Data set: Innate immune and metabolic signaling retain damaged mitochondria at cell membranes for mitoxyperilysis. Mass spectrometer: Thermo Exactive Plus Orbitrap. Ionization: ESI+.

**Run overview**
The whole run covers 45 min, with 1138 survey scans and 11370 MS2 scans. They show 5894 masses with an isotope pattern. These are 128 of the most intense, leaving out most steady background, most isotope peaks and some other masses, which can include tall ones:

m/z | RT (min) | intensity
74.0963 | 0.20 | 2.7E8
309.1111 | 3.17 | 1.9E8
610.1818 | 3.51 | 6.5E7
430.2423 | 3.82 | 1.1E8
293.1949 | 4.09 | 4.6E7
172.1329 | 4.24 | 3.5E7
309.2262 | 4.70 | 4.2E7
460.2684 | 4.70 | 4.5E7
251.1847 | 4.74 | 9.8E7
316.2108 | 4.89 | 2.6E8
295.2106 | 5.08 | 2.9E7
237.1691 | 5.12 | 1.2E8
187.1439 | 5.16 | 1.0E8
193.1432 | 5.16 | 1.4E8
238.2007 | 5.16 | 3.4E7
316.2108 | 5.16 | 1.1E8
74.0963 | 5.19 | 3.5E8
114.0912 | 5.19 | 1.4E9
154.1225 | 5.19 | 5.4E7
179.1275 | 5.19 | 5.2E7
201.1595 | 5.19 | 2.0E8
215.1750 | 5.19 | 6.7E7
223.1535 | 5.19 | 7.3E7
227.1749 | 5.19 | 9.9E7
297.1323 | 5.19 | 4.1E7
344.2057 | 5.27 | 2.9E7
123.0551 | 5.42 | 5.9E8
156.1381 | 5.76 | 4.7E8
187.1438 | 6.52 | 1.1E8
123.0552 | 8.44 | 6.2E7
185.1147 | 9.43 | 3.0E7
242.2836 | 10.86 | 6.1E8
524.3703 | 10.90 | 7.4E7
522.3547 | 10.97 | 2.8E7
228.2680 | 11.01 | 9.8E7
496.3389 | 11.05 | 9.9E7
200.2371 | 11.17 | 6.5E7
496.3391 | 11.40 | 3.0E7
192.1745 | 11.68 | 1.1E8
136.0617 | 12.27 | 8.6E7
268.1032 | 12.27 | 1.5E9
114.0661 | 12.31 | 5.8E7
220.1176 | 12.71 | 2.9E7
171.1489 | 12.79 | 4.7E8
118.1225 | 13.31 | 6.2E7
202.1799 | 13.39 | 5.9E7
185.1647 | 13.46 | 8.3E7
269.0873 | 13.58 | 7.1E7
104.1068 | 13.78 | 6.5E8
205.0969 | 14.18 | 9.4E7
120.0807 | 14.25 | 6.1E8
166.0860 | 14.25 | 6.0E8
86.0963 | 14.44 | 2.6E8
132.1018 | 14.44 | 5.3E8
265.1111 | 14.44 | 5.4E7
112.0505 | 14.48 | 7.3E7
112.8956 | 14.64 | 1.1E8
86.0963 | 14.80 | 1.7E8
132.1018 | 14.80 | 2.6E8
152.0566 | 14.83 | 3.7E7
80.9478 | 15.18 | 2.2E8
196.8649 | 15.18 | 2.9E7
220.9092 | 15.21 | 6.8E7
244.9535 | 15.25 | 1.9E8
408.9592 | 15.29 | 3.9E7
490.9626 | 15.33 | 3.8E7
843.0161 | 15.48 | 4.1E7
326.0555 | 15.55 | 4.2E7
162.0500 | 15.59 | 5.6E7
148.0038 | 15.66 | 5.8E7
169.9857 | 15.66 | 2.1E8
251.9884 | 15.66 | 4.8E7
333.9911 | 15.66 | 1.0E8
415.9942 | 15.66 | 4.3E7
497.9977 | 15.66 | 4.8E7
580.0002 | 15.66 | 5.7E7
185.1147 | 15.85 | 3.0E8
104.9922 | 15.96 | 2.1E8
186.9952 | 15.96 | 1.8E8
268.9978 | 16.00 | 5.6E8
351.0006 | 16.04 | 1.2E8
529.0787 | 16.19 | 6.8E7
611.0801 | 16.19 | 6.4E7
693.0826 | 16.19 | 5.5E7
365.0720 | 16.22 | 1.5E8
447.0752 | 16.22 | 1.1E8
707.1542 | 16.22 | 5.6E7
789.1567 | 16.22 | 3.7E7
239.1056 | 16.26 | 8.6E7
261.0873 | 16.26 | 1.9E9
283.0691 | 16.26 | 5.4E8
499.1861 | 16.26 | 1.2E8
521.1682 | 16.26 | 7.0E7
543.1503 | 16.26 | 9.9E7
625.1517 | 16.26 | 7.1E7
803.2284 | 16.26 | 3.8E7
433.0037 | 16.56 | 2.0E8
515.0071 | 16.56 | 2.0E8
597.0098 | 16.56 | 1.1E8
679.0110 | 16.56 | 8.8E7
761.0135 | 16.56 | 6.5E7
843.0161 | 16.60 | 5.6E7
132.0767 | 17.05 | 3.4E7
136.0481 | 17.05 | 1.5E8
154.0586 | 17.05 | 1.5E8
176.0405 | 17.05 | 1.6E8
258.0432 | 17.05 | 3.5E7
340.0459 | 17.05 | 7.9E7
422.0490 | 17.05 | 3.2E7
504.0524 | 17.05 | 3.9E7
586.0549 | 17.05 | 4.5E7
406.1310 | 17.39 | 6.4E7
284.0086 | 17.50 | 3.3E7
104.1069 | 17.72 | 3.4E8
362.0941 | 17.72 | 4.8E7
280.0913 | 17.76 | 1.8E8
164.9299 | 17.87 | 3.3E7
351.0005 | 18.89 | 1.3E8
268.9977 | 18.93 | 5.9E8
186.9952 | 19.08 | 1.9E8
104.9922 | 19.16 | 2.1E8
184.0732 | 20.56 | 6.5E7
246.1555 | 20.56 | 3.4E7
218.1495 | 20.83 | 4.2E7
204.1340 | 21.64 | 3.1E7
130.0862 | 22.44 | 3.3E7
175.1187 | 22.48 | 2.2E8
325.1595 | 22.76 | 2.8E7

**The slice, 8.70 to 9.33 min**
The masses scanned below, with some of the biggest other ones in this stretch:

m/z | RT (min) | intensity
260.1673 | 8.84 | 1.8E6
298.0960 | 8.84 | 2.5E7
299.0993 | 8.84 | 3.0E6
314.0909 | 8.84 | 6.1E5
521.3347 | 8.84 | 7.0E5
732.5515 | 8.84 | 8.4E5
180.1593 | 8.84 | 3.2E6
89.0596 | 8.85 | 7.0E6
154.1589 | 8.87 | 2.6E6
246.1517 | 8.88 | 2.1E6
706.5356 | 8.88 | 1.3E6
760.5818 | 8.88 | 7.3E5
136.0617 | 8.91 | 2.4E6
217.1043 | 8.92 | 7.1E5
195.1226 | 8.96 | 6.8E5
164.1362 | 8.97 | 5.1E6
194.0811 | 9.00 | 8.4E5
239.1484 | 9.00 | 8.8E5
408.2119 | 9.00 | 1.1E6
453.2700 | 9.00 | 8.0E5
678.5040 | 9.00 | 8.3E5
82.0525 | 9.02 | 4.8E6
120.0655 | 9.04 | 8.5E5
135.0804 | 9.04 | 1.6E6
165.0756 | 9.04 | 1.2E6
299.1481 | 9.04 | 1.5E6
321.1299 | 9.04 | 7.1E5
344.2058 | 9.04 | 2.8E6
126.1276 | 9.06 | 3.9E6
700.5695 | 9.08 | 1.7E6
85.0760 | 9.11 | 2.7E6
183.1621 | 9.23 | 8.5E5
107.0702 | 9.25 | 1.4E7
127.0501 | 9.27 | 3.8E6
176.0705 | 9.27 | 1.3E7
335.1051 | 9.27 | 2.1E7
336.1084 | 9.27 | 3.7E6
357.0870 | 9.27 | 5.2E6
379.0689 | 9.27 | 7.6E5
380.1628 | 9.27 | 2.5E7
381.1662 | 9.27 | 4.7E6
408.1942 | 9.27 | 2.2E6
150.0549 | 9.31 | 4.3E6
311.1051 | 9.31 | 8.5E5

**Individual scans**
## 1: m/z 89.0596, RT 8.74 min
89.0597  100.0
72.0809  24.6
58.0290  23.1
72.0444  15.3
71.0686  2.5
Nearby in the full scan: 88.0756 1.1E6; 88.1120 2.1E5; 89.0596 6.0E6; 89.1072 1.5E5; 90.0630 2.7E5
Tentative composition C4H9O2+. May be an in-source fragment.

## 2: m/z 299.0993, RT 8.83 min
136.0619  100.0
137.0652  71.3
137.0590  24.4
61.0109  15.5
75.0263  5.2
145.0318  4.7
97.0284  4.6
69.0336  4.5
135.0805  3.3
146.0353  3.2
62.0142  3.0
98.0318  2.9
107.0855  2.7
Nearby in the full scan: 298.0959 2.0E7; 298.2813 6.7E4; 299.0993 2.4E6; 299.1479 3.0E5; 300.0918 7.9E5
Likely 5'-methylthioadenosine, CSCC1OC(n2cnc3c(N)ncnc32)C(O)C1O (C11H15N5O3S, [M+H]+). The selected precursor is its M+1 isotope peak.

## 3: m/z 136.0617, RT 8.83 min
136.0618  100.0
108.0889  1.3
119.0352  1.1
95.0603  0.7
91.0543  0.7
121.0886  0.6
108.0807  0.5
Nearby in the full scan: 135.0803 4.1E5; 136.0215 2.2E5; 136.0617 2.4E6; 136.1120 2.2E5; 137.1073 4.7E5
The ion is C5H6N5+. This scan alone may not settle the call.

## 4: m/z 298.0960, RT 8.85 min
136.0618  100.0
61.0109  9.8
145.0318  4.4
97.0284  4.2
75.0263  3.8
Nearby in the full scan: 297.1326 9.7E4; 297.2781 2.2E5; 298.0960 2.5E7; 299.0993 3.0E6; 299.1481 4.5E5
[M+H]+ of 5'-methylthioadenosine (C11H15N5O3S); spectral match. CSCC1OC(n2cnc3c(N)ncnc32)C(O)C1O A positional isomer or stereoisomer could give the same spectrum.
Peaks: 145.0318 C6H9O2S+; 136.0618 C5H6N5+ protonated adenine; 97.0284 C5H5O2+; 75.0263 C3H7S+; 61.0109 C2H5S+

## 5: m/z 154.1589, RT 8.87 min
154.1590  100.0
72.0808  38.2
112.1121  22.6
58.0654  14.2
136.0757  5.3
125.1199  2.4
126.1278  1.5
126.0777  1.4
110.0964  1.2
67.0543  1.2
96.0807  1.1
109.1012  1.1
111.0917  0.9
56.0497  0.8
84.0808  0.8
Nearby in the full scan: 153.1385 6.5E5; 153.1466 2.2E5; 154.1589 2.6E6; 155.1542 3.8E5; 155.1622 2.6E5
The ion is C10H20N+.
Peaks: 154.1590 C10H20N+ precursor; 112.1121 C7H14N+; 72.0808 C4H10N+; 58.0654 C3H8N+

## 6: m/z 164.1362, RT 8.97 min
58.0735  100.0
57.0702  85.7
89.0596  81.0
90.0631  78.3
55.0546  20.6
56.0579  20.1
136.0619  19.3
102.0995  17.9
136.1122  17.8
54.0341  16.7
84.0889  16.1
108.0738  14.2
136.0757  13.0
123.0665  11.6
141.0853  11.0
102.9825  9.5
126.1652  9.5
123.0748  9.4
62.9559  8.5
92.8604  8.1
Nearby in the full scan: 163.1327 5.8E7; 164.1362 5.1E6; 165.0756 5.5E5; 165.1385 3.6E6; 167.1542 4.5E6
Losses from the precursor: C4H8 to 108.0738. No formula scored well. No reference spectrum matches.

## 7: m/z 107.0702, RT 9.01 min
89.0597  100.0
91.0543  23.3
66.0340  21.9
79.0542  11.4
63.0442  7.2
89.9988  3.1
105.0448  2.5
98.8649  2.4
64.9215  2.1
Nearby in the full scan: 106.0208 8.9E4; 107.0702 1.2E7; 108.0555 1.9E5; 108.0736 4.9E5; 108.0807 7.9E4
Likely Diethylene glycol, OCCOCCO (C4H10O3, [M+H]+).
Ranked candidates for C4H10O3 [M+H]+: Diethylene glycol, OCCOCCO, p=0.75; none of these, p=0.25
Peaks: 89.0597 C4H9O2+; 63.0442 C2H7O2+

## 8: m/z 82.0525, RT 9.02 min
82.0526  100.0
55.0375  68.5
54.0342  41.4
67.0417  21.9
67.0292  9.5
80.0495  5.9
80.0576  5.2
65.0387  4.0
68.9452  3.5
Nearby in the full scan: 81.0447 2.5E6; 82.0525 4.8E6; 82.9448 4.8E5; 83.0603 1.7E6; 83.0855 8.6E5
Small ions: 67.0292 C3H3N2+, 54.0342 C3H4N+. No formula scored well. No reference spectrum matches.

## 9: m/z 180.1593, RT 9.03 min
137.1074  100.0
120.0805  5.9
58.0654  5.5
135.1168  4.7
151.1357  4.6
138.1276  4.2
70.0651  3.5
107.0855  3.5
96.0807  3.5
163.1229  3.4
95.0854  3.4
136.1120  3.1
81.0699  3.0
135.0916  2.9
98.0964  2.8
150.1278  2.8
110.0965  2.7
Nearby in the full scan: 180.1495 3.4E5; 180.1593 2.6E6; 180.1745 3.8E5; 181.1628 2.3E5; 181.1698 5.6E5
No formula scored well. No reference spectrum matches.

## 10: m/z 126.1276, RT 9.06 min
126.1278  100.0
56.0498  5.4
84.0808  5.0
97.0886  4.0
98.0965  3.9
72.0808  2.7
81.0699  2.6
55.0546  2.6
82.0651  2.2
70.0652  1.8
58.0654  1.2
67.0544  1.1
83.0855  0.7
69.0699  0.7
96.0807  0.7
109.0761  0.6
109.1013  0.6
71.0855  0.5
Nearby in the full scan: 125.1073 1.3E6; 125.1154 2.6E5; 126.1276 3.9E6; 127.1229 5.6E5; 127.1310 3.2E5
The ion is C8H16N+.
Peaks: 126.1278 C8H16N+ precursor; 109.1013 C8H13+; 98.0965 C6H12N+; 96.0807 C6H10N+; 84.0808 C5H10N+; 83.0855 C6H11+; 82.0651 C5H8N+; 81.0699 C6H9+; 72.0808 C4H10N+; 71.0855 C5H11+; 70.0652 C4H8N+; 69.0699 C5H9+; 67.0544 C5H7+; 58.0654 C3H8N+; 56.0498 C3H6N+; 55.0546 C4H7+

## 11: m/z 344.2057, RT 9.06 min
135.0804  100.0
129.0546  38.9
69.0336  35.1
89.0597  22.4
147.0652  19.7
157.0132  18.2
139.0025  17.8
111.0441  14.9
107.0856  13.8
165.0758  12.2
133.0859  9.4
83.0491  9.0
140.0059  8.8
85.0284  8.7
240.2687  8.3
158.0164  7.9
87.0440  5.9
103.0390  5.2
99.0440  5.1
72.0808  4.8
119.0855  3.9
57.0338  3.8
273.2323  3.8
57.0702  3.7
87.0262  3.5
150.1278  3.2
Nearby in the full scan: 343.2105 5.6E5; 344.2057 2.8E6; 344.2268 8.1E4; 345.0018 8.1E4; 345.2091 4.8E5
Ion C17H30NO6+, likely [M+NH4]+ of C17H26O6; structure open.
Peaks: 165.0758 C6H13O5+; 157.0132 C6H5O5+; 147.0652 C6H11O4+; 135.0804 C9H11O+; 133.0859 C6H13O3+; 129.0546 C6H9O3+; 111.0441 C6H7O2+; 107.0856 C8H11+; 103.0390 C4H7O3+; 99.0440 C5H7O2+; 89.0597 C4H9O2+; 87.0440 C4H7O2+; 85.0284 C4H5O2+; 83.0491 C5H7O+; 69.0336 C4H5O+

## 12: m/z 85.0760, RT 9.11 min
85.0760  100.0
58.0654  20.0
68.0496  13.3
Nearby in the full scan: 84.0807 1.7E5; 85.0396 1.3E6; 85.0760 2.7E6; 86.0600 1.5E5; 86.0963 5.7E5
Ion C4H9N2+, likely [M+H]+ of C4H8N2; structure open.
Ranked candidates for C4H8N2 [M+H]+: 4-aminobutanenitrile, N#CCCCN, p=0.06; 2-methylpropane-1,3-diimine, CC(C=N)C=N, p=0.04; none of these, p=0.90
Peaks: 85.0760 C4H9N2+ precursor; 68.0496 C4H6N+; 58.0654 C3H8N+

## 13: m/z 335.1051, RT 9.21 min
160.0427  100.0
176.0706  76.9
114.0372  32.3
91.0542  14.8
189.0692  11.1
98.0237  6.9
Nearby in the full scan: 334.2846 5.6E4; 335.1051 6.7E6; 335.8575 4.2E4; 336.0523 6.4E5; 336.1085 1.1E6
Putatively Penicillin G (C16H18N2O4S, [M+H]+): CC1(C)SC2C(NC(=O)Cc3ccccc3)C(=O)N2C1C(=O)O A positional isomer or stereoisomer could give the same spectrum.
Peaks: 176.0706 C10H10NO2+; 160.0427 C6H10NO2S+; 114.0372 C5H8NS+; 98.0237 C4H4NO2+; 91.0542 C7H7+ benzyl/tropylium

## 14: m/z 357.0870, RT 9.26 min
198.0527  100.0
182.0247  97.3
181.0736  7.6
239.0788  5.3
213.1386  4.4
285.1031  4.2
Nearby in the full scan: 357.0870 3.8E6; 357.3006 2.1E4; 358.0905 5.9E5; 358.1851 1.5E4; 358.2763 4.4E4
Appears at about the same time as scan 13, and together they fit one molecule, C16H18N2O4S, as [M+H]+ there and [M+Na]+ here. [M+Na]+ of C16H18N2O4S; probably Penicillin G, CC1(C)SC2C(NC(=O)Cc3ccccc3)C(=O)N2C1C(=O)O or a near isomer. Class: Peptidomimetics.
Peaks: 285.1031 C14H18N2NaOS+; 239.0788 C12H12N2NaO2+; 213.1386 C14H17N2+; 198.0527 C10H9NNaO2+; 182.0247 C6H9NNaO2S+; 181.0736 C10H10N2Na+

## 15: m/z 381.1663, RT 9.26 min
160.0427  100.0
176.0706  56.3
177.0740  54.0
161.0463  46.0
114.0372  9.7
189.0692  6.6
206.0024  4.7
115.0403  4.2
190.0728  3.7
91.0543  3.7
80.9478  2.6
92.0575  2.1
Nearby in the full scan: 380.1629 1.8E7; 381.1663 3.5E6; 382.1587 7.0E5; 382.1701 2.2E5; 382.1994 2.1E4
The ion is C18H30KO6+. This ion alone may not settle the call. Much of the strong signal is not assigned to this ion.

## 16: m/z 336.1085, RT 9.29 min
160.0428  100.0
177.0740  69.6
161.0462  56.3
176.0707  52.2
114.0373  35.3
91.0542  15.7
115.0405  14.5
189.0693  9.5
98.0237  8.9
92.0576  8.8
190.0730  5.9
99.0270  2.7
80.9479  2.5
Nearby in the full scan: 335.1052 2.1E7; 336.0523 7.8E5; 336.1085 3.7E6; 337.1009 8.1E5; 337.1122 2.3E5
The ion is C16H19N2O4S+. The selected precursor is its M+1 isotope peak.

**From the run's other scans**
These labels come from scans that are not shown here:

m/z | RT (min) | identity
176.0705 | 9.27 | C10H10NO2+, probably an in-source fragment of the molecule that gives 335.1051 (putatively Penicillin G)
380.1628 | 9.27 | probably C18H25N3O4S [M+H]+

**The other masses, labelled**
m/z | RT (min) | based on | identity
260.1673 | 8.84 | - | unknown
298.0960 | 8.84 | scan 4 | putatively 5'-methylthioadenosine, C11H15N5O3S [M+H]+
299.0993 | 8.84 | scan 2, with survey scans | probably an isotope peak of 298.0960
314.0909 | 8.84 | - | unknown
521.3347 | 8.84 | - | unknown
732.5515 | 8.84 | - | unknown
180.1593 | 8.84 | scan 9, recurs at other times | unknown (perhaps background, or a peak's tail)
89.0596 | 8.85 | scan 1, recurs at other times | tentatively C4H9O2+ (perhaps background, or a peak's tail)
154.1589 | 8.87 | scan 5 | C10H20N+
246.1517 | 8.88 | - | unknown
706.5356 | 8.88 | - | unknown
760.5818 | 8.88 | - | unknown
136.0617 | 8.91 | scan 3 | probably C5H6N5+
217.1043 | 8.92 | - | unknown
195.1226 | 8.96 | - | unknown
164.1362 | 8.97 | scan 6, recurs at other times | unknown (perhaps background, or a peak's tail)
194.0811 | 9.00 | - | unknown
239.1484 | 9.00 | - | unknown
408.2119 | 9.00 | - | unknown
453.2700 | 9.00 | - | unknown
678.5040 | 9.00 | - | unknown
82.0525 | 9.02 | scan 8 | unknown
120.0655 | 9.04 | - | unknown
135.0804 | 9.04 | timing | probably an in-source fragment of the molecule that gives 344.2058 (C17H26O6)
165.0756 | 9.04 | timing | probably an in-source fragment of the molecule that gives 344.2058 (C17H26O6)
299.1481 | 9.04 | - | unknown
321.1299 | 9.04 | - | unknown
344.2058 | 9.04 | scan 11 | probably C17H26O6 [M+NH4]+
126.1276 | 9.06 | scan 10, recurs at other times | C8H16N+ (perhaps background, or a peak's tail)
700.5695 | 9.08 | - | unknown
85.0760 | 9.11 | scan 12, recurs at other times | probably C4H8N2 [M+H]+ (perhaps background, or a peak's tail)
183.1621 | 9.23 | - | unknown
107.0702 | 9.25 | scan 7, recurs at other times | likely Diethylene glycol, C4H10O3 [M+H]+, usually a lab contaminant (perhaps background, or a peak's tail)
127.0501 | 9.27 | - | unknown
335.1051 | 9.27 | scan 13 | putatively Penicillin G, C16H18N2O4S [M+H]+
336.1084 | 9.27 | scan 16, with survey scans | probably an isotope peak of 335.1051
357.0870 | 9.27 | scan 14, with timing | probably [M+Na]+ of the molecule that gives 335.1051 (putatively Penicillin G)
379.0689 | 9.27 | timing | probably [M+2Na-H]+ of the molecule that gives 335.1051 (putatively Penicillin G)
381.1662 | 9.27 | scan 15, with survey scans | probably an isotope peak of 380.1628, and not the ion that its scan alone suggests
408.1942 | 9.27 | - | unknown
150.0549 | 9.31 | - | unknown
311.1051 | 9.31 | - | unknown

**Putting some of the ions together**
- At 9.04 min, 3 masses probably come from one molecule, C17H26O6: 344.2058 [M+NH4]+, 135.0804 fragment and 165.0756 fragment.
- At 9.27 min, 4 masses probably come from one molecule, putatively Penicillin G (C16H18N2O4S): 335.1051 [M+H]+, 357.0870 [M+Na]+, 379.0689 [M+2Na-H]+ and 176.0705 fragment.